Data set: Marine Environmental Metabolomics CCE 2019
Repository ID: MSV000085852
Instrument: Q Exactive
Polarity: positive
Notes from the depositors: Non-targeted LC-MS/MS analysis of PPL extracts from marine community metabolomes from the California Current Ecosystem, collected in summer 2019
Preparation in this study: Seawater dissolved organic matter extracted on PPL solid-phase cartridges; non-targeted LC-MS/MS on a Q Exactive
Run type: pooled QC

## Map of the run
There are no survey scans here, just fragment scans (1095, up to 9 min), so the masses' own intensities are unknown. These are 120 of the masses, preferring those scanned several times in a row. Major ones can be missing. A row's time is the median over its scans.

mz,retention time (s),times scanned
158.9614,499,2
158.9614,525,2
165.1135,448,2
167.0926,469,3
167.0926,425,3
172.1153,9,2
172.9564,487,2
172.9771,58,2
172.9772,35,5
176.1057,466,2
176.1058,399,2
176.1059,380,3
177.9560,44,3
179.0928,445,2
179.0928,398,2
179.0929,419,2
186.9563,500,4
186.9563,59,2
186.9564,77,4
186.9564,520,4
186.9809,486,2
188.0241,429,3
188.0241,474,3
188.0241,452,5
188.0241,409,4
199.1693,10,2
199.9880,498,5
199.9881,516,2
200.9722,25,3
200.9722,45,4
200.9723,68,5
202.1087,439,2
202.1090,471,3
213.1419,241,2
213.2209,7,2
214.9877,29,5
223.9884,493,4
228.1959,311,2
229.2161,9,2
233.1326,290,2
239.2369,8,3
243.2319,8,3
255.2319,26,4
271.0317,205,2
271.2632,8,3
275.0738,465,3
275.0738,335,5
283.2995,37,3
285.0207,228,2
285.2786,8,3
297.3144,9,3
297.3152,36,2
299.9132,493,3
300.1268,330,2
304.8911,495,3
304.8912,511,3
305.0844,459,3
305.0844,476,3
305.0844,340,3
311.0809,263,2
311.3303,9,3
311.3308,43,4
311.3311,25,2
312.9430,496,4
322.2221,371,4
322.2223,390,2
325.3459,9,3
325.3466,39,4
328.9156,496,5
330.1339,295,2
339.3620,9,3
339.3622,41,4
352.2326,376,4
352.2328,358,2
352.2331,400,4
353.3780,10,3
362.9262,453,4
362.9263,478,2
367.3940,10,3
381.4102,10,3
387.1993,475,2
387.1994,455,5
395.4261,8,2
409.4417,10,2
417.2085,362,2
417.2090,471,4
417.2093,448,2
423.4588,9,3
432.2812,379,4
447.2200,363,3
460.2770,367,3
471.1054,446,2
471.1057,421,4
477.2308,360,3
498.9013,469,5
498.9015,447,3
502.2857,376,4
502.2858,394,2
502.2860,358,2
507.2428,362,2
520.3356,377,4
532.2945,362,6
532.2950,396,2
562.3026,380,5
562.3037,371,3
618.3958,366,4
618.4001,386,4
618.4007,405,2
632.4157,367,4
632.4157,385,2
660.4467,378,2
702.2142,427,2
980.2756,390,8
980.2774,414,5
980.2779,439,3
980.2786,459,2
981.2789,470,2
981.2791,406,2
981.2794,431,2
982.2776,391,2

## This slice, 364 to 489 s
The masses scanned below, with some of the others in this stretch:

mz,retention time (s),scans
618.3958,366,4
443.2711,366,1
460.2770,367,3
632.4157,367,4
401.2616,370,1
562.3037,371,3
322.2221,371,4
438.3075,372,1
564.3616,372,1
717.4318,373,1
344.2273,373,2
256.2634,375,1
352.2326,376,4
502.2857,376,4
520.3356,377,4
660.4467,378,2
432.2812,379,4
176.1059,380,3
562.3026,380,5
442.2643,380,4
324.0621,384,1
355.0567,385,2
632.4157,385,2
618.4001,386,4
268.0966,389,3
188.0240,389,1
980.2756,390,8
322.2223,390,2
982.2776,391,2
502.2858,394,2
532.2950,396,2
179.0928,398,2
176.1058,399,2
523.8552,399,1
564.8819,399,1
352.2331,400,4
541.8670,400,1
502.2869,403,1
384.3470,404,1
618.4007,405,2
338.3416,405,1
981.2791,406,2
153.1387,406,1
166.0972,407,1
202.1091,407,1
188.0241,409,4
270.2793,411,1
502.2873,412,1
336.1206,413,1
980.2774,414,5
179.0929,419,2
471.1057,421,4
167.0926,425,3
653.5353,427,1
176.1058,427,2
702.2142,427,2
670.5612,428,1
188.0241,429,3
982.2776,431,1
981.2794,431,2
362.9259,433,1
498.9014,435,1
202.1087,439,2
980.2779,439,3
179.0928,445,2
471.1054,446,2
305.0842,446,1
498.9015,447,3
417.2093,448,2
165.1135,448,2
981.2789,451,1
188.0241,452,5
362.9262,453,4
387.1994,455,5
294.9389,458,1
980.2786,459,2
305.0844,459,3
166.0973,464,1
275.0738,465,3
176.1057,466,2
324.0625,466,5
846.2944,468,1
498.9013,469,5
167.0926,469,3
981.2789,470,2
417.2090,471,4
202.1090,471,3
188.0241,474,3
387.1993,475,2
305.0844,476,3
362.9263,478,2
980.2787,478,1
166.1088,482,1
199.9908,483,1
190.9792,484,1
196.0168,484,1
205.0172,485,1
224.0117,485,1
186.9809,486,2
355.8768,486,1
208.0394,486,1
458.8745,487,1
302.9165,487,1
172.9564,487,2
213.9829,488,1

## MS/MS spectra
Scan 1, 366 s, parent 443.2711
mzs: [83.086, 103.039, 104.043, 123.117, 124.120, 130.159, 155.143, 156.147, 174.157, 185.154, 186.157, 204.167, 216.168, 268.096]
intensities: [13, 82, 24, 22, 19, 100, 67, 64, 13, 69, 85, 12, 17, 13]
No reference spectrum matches. No confident formula. Small ions: 155.143 C10H19O+, 130.159 C8H20N+, 123.117 C9H15+, 103.039 C4H7O3+, 83.086 C6H11+.

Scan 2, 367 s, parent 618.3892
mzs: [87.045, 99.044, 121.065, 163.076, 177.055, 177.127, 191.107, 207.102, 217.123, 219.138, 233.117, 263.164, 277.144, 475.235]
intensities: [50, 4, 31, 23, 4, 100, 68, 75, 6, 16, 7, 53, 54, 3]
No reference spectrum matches. No confident formula. Small ions: 121.065 C8H9O+, 87.045 C4H7O2+.

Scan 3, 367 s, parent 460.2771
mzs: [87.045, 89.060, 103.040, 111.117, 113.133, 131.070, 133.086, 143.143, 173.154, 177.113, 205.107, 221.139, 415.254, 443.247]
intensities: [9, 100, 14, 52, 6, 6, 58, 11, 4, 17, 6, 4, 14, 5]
Ion C19H42NO11+, likely [M+NH4]+ of C19H38O11; structure open.
Ranked candidates for C19H38O11 [M+NH4]+: O=COCCOCCOCCOCCOCCOCCOCCOCCOCCO (in silico) 17%; O=C(O)CCOCCOCCOCCOCCOCCOCCOCCOCCO 3%; something else 80%
Peak assignments: 87.045: C4H7O2+; 89.060: C4H9O2+; 103.040: C4H7O3+; 111.117: C8H15+; 113.133: C8H17+; 131.070: C6H11O3+; 133.086: C6H13O3+; 143.143: C9H19O+; 173.154: C10H21O2+; 177.113: C8H17O4+; 205.107: C9H17O5+; 415.254: C18H39O10+ (loss of CH3NO)

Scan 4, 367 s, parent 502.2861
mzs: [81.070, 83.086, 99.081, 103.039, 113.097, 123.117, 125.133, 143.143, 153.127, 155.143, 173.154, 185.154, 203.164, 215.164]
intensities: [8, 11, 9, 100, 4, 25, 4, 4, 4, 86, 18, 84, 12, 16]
Ion C21H44NO12+, likely [M+NH4]+ of C21H40O12; structure open.
Peak assignments: 81.070: C6H9+; 83.086: C6H11+; 99.081: C6H11O+; 103.039: C4H7O3+; 113.097: C7H13O+; 123.117: C9H15+; 125.133: C9H17+; 155.143: C10H19O+; 173.154: C10H21O2+; 185.154: C11H21O2+; 203.164: C11H23O3+; 215.164: C12H23O3+

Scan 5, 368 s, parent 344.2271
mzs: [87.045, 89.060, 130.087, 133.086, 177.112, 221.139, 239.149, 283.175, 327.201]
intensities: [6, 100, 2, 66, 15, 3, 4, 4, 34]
Tentatively heptaethylene glycol, OCCOCCOCCOCCOCCOCCOCCO (C14H30O8, [M+NH4]+). Class: Organooxygen compounds.
Ranked candidates for C14H30O8 [M+NH4]+: heptaethylene glycol, OCCOCCOCCOCCOCCOCCOCCO 52%; something else 48%
Peak assignments: 87.045: C4H7O2+; 89.060: C4H9O2+; 133.086: C6H13O3+; 177.112: C8H17O4+; 239.149: C10H23O6+

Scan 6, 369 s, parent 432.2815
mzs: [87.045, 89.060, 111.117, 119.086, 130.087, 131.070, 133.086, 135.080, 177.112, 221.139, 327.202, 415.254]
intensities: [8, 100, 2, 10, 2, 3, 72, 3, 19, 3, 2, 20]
Tentatively Nonaethylene glycol, OCCOCCOCCOCCOCCOCCOCCOCCOCCO (C18H38O10, [M+NH4]+). Class: Organooxygen compounds.
Ranked candidates for C18H38O10 [M+NH4]+: Nonaethylene glycol, OCCOCCOCCOCCOCCOCCOCCOCCOCCO 50%; something else 50%
Peak assignments: 87.045: C4H7O2+; 89.060: C4H9O2+; 119.086: C9H11+; 133.086: C6H13O3+; 177.112: C8H17O4+; 415.254: C18H39O10+ (loss of NH3)

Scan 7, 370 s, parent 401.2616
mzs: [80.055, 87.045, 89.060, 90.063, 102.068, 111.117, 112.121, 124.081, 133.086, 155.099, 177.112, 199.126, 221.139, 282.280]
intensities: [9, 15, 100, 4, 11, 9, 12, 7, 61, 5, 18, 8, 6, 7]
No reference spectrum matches. No confident formula. Small ions: 133.086 C6H13O3+, 111.117 C8H15+, 89.060 C4H9O2+, 87.045 C4H7O2+. Commonly read as 133.086 (polyethylene glycol unit), 89.060 (polyethylene glycol unit), though other structures fit.

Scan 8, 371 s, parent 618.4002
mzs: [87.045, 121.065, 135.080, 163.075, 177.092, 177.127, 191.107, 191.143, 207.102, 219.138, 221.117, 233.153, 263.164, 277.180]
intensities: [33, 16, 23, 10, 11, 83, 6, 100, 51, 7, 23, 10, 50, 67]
Ion C35H56NO8+, likely [M+NH4]+ of C35H52O8; structure open. Class: Benzene and substituted derivatives.
Ranked candidates for C35H52O8 [M+NH4]+: COc1c(C)cc(CCC(=O)OCCOCCOCCOC(=O)CCc2cc(C)c(O)c(C(C)(C)C)c2)cc1C(C)(C)C 6%; CCC(C)(C)c1cc(CCC(=O)OCCOCCOCCOC(=O)CCc2cc(C)c(O)c(C(C)(C)C)c2)cc(C)c1O (in silico) 5%; Cc1cc(CCC(=O)OCCOCCOCCOC(=O)CCc2cc(C(C)(C)C)c(O)c(C)c2C)cc(C(C)(C)C)c1O (in silico) 3%; something else 86%
Peak assignments: 87.045: C4H7O2+; 121.065: C8H9O+; 135.080: C9H11O+; 163.075: C10H11O2+; 177.092: C11H13O2+; 177.127: C12H17O+; 191.107: C12H15O2+; 191.143: C13H19O+; 207.102: C12H15O3+; 219.138: C14H19O2+; 221.117: C13H17O3+; 233.153: C15H21O2+; 263.164: C16H23O3+

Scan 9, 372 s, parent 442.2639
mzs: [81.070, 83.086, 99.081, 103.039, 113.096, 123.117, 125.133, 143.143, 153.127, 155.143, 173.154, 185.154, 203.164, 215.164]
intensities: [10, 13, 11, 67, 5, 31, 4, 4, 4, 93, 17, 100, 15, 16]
Ion C19H40NO10+, likely [M+NH4]+ of C19H36O10; structure open.
Peak assignments: 81.070: C6H9+; 83.086: C6H11+; 99.081: C6H11O+; 103.039: C4H7O3+; 113.096: C7H13O+; 123.117: C9H15+; 155.143: C10H19O+; 173.154: C10H21O2+; 185.154: C11H21O2+; 203.164: C11H23O3+; 215.164: C12H23O3+

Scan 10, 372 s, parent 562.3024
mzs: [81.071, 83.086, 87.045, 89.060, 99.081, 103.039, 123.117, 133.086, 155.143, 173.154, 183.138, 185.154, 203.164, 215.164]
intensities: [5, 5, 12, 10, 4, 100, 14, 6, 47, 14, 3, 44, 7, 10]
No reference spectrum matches. Ranked ion formulas (unconfirmed): C30H44NO9+, score 0.11. Small ions: 173.154 C10H21O2+, 155.143 C10H19O+, 133.086 C6H13O3+, 123.117 C9H15+, 103.039 C4H7O3+, 89.060 C4H9O2+, 87.045 C4H7O2+.

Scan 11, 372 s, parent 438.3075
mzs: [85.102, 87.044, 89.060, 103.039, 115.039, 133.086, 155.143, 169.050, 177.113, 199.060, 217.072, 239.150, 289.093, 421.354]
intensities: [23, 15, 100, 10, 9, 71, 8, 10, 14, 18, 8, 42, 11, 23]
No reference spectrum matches. No confident formula. Small ions: 169.050 C8H9O4+, 133.086 C6H13O3+, 115.039 C5H7O3+, 103.039 C4H7O3+, 89.060 C4H9O2+, 87.044 C4H7O2+, 85.102 C6H13+. Commonly read as 133.086 (polyethylene glycol unit), 89.060 (polyethylene glycol unit), though other structures fit.

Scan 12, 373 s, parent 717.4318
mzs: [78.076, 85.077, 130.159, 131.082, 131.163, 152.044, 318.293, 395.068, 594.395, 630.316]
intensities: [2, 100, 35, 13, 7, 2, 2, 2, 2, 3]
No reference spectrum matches. Ranked ion formulas (unconfirmed): C39H61N2O10+, score 0.18. Small ions: 131.082 C5H11N2O2+, 130.159 C8H20N+, 85.077 C4H9N2+.

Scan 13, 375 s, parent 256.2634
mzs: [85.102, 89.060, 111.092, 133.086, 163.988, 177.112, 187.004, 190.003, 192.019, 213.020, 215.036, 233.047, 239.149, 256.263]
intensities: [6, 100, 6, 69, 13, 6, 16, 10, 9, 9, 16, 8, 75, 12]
Ion formula probably C16H34NO+. This spectrum alone may not be enough to confirm it. Much of the strong signal is not assigned to this ion.

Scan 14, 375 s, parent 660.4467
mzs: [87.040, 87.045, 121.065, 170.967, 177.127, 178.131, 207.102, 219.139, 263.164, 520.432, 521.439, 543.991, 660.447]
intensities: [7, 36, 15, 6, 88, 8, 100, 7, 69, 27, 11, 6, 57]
Ion C38H62NO8+, likely [M+NH4]+ of C38H58O8; structure open.
Ranked candidates for C38H58O8 [M+NH4]+: Cc1cc(CCC(=O)OCCOCCCCCCOCCOC(=O)CCc2cc(C)c(O)c(C(C)(C)C)c2)cc(C(C)(C)C)c1O (in silico) 14%; something else 86%
Peak assignments: 87.045: C4H7O2+; 121.065: C8H9O+; 177.127: C12H17O+; 207.102: C12H15O3+; 219.139: C14H19O2+; 263.164: C16H23O3+; 660.447: precursor

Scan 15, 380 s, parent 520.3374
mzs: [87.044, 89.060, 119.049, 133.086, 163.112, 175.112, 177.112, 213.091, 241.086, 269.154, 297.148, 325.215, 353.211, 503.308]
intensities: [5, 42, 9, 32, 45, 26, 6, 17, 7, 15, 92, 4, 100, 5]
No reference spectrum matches. No confident formula. Small ions: 163.112 C11H15O+, 133.086 C6H13O3+, 89.060 C4H9O2+, 87.044 C4H7O2+. Commonly read as 133.086 (polyethylene glycol unit), 89.060 (polyethylene glycol unit), though other structures fit.

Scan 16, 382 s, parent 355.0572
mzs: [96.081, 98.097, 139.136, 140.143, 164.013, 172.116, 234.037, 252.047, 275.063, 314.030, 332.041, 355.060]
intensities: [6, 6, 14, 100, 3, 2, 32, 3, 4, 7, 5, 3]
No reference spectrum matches. No confident formula. Small ions: 140.143 C9H18N+, 98.097 C6H12N+, 96.081 C6H10N+.

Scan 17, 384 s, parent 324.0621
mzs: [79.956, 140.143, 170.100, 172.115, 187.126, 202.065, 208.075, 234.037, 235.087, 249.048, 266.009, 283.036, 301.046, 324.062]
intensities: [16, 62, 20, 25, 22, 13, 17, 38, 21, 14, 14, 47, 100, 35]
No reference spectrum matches. No confident formula.

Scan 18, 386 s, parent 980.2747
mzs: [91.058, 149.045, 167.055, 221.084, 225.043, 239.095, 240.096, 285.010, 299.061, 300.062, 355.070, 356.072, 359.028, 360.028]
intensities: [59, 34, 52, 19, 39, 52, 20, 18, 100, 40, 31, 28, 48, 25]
Likely siloxane background ion.

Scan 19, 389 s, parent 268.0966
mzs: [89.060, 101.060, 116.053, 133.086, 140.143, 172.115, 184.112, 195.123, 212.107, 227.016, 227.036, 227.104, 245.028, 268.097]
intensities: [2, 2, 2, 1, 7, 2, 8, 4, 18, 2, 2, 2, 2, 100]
Composition C16H14NO3+; not identified further. This scan alone may not settle the call.
Peak assignments: 184.112: C13H14N+ (loss of C3O3); 212.107: C14H14NO+ (loss of C2O2); 268.097: precursor

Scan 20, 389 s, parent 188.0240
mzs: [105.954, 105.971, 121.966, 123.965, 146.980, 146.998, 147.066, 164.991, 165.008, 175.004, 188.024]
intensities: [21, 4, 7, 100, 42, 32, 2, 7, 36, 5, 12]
Likely iron adduct ion: FeC5H12N2O2+.

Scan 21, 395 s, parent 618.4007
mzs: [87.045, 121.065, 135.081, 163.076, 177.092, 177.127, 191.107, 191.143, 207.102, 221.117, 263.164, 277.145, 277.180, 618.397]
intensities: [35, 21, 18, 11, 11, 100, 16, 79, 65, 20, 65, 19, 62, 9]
Ion C35H56NO8+, likely [M+NH4]+ of C35H52O8; structure open. Class: Benzene and substituted derivatives.
Ranked candidates for C35H52O8 [M+NH4]+: COc1c(C)cc(CCC(=O)OCCOCCOCCOC(=O)CCc2cc(C)c(O)c(C(C)(C)C)c2)cc1C(C)(C)C 6%; CCC(C)(C)c1cc(CCC(=O)OCCOCCOCCOC(=O)CCc2cc(C)c(O)c(C(C)(C)C)c2)cc(C)c1O (in silico) 5%; Cc1cc(CCC(=O)OCCOCCOCCOC(=O)CCc2cc(C(C)(C)C)c(O)c(C)c2C)cc(C(C)(C)C)c1O (in silico) 3%; something else 86%
Peak assignments: 87.045: C4H7O2+; 121.065: C8H9O+; 135.081: C9H11O+; 163.076: C10H11O2+; 177.092: C11H13O2+; 177.127: C12H17O+; 191.107: C12H15O2+; 191.143: C13H19O+; 207.102: C12H15O3+; 221.117: C13H17O3+; 263.164: C16H23O3+; 277.145: C16H21O4+; 277.180: C17H25O3+; 618.397: precursor

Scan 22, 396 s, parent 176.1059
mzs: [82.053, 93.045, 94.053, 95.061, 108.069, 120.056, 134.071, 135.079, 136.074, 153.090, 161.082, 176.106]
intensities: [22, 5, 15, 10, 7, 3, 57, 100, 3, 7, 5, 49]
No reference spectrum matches. No confident formula. Small ions: 134.071 C7H8N3+.

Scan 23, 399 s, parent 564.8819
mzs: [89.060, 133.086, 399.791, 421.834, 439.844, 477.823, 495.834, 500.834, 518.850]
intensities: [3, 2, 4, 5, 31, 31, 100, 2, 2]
Likely inorganic or metal-containing ion.

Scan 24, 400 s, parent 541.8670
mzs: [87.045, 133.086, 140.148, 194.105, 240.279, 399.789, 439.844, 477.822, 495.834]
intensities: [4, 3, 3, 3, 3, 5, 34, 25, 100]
Likely inorganic or metal-containing ion.

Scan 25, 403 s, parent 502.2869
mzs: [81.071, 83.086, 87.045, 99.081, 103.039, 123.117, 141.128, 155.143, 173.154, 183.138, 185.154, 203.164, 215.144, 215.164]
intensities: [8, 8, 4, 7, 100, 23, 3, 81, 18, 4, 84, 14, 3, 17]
Ion C21H44NO12+, likely [M+NH4]+ of C21H40O12; structure open.
Peak assignments: 81.071: C6H9+; 83.086: C6H11+; 87.045: C4H7O2+; 99.081: C6H11O+; 103.039: C4H7O3+; 123.117: C9H15+; 155.143: C10H19O+; 173.154: C10H21O2+; 183.138: C11H19O2+; 185.154: C11H21O2+; 203.164: C11H23O3+; 215.164: C12H23O3+

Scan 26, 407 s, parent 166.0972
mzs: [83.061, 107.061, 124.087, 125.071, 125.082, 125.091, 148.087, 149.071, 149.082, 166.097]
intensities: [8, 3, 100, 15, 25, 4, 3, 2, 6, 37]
Ion C8H12N3O+, likely [M+H]+ of C8H11N3O; structure open.
Ranked candidates for C8H11N3O [M+H]+: N-(2,5-dimethylpyrimidin-4-yl)acetamide, CC(=O)Nc1nc(C)ncc1C (in silico) 9%; CC(=O)Nc1cnc(C)nc1C (in silico) 4%; CC(=O)Nc1nc(C)cnc1C (in silico) 4%; something else 83%
Peak assignments: 83.061: C4H7N2+ (loss of C4H5NO); 124.087: C6H10N3+ (loss of C2H2O); 125.071: C6H9N2O+ (loss of C2H3N); 166.097: precursor

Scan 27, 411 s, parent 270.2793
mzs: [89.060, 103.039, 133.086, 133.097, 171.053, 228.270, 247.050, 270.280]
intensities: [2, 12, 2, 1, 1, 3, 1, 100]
Ion formula probably C17H36NO+. This spectrum alone may not be enough to confirm it.

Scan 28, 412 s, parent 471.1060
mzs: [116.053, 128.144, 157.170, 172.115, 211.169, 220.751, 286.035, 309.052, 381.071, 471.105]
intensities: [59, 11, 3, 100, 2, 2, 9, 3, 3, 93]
Likely aluminium adduct ion: AlC17H25O12Na+.

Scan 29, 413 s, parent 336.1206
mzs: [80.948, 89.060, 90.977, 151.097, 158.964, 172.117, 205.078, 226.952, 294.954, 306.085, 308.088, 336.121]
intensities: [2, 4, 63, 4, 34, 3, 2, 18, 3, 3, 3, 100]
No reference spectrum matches. No confident formula. Small ions: 151.097 C6H15O4+, 89.060 C4H9O2+.

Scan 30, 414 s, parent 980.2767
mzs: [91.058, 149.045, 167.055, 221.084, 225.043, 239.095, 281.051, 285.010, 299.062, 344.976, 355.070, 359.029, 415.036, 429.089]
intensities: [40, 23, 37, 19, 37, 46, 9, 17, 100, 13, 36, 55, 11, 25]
Likely siloxane background ion.

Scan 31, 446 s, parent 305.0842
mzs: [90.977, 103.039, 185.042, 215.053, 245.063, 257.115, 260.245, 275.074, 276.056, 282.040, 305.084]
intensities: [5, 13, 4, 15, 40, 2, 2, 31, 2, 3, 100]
Ion formula probably C10H18NaO9+.
Peak assignments: 103.039: C4H7O3+; 185.042: C6H10NaO5+; 215.053: C7H12NaO6+ (loss of C3H6O3); 245.063: C8H14NaO7+ (loss of C2H4O2); 275.074: C9H16NaO8+ (loss of CH2O); 305.084: precursor

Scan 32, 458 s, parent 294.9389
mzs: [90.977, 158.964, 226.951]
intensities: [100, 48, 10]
Likely salt cluster ion.

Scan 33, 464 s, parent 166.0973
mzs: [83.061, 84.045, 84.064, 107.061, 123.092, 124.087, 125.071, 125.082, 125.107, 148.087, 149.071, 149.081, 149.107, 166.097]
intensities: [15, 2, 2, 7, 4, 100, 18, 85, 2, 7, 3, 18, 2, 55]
Ion C8H12N3O+, likely [M+H]+ of C8H11N3O; structure open.
Ranked candidates for C8H11N3O [M+H]+: N-(2,5-dimethylpyrimidin-4-yl)acetamide, CC(=O)Nc1nc(C)ncc1C (in silico) 9%; CC(=O)Nc1cnc(C)nc1C (in silico) 4%; CC(=O)Nc1nc(C)cnc1C (in silico) 4%; something else 83%
Peak assignments: 83.061: C4H7N2+ (loss of C4H5NO); 107.061: C6H7N2+ (loss of C2H5NO); 124.087: C6H10N3+ (loss of C2H2O); 125.071: C6H9N2O+ (loss of C2H3N); 148.087: C8H10N3+ (loss of H2O); 166.097: precursor

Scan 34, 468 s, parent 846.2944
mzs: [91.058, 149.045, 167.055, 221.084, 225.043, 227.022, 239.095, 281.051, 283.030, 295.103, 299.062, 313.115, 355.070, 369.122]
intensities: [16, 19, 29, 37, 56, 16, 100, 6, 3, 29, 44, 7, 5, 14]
Likely siloxane background ion.

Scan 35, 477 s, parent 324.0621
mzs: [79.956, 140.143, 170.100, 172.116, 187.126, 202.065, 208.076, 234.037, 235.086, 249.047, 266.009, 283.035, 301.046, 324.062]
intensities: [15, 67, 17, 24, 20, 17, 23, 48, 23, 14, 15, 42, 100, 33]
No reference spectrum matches. No confident formula.

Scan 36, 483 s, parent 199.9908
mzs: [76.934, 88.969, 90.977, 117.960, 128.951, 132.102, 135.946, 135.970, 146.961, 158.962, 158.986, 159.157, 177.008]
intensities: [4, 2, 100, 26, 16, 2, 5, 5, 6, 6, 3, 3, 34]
Likely inorganic or metal-containing ion.

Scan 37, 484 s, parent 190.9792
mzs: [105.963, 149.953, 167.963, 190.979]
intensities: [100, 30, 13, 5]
Likely inorganic or metal-containing ion.

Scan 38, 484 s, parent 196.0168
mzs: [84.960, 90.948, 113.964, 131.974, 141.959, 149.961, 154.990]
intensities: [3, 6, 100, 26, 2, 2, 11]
Likely inorganic or metal-containing ion.

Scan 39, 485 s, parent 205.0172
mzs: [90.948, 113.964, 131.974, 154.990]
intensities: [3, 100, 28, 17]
Likely inorganic or metal-containing ion.

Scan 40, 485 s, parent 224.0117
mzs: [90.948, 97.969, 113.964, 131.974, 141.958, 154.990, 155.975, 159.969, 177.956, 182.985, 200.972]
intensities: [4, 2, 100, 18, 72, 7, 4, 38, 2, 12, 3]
Likely inorganic or metal-containing ion.

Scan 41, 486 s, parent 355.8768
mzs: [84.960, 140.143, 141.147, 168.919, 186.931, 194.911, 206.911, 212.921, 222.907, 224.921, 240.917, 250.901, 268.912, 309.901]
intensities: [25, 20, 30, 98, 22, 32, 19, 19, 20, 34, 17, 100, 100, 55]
Likely inorganic or metal-containing ion.

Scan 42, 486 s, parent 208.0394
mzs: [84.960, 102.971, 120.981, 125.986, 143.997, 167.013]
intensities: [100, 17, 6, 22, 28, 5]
Likely calcium adduct ion: CaC7H10N3O2+.

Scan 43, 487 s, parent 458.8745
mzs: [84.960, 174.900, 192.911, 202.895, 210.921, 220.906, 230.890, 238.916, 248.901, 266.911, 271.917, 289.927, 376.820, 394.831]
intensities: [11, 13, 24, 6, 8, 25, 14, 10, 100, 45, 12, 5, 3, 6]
Likely inorganic or metal-containing ion.

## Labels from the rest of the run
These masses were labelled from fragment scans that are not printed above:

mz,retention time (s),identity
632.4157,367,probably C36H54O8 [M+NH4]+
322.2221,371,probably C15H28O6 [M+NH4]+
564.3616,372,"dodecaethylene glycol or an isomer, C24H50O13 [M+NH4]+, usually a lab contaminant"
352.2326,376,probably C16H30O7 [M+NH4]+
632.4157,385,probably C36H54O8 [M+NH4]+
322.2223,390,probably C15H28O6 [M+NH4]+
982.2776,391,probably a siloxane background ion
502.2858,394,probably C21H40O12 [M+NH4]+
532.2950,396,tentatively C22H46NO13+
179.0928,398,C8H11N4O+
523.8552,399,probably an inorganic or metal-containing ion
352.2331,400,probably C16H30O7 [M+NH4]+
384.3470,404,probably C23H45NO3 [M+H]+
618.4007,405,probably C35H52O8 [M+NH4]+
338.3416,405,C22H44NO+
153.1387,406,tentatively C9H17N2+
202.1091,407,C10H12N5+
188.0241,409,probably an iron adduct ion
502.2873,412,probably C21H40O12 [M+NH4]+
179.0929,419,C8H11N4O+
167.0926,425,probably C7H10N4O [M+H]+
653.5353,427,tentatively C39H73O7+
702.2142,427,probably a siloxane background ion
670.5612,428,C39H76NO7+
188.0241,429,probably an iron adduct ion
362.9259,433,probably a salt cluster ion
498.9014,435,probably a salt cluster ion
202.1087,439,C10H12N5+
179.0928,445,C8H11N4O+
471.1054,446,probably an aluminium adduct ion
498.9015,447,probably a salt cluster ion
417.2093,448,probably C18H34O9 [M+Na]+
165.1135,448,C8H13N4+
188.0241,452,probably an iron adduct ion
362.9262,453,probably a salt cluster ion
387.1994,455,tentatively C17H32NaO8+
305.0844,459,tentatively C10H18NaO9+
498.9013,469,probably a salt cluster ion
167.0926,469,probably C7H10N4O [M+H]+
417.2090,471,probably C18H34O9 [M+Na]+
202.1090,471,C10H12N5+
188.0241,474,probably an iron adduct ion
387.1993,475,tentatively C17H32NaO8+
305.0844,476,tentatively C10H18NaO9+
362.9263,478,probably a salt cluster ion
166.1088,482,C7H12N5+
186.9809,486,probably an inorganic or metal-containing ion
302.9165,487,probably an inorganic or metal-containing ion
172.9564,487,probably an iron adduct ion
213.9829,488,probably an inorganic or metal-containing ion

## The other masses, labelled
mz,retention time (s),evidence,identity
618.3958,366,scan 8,probably C35H52O8 [M+NH4]+
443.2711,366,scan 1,unknown
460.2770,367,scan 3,probably C19H38O11 [M+NH4]+
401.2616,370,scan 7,unknown
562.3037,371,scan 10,unknown
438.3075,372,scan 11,unknown
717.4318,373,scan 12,unknown
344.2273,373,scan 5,"tentatively heptaethylene glycol, C14H30O8 [M+NH4]+, usually a lab contaminant"
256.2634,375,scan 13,tentatively C16H34NO+ (the spectrum may be mixed)
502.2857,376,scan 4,probably C21H40O12 [M+NH4]+
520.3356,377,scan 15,unknown
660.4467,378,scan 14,probably C38H58O8 [M+NH4]+
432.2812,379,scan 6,"tentatively Nonaethylene glycol, C18H38O10 [M+NH4]+, usually a lab contaminant"
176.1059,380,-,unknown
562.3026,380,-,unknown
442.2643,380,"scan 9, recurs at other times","probably C19H36O10 [M+NH4]+ (perhaps background, or a peak's tail)"
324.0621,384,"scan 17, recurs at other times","unknown (perhaps background, or a peak's tail)"
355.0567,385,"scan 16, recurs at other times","unknown (perhaps background, or a peak's tail)"
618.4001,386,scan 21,probably C35H52O8 [M+NH4]+
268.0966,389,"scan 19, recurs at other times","probably C16H14NO3+ (perhaps background, or a peak's tail)"
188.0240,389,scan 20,probably an iron adduct ion
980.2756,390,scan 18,probably a siloxane background ion
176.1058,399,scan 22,unknown
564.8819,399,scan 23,probably an inorganic or metal-containing ion
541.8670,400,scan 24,probably an inorganic or metal-containing ion
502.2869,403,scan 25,probably C21H40O12 [M+NH4]+
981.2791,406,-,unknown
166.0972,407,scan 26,probably C8H11N3O [M+H]+
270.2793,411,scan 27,tentatively C17H36NO+
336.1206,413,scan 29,unknown
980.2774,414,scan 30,probably a siloxane background ion
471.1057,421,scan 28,probably an aluminium adduct ion
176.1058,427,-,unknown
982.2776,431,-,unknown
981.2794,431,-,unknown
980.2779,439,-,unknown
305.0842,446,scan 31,tentatively C10H18NaO9+
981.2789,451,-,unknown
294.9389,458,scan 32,probably a salt cluster ion
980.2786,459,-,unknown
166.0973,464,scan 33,probably C8H11N3O [M+H]+
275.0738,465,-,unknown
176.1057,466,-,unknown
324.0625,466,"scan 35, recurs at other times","unknown (perhaps background, or a peak's tail)"
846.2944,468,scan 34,probably a siloxane background ion
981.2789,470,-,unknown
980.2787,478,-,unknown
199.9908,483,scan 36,probably an inorganic or metal-containing ion
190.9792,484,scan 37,probably an inorganic or metal-containing ion
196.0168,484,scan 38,probably an inorganic or metal-containing ion
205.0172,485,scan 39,probably an inorganic or metal-containing ion
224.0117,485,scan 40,probably an inorganic or metal-containing ion
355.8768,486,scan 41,probably an inorganic or metal-containing ion
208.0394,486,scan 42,probably a calcium adduct ion
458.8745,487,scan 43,probably an inorganic or metal-containing ion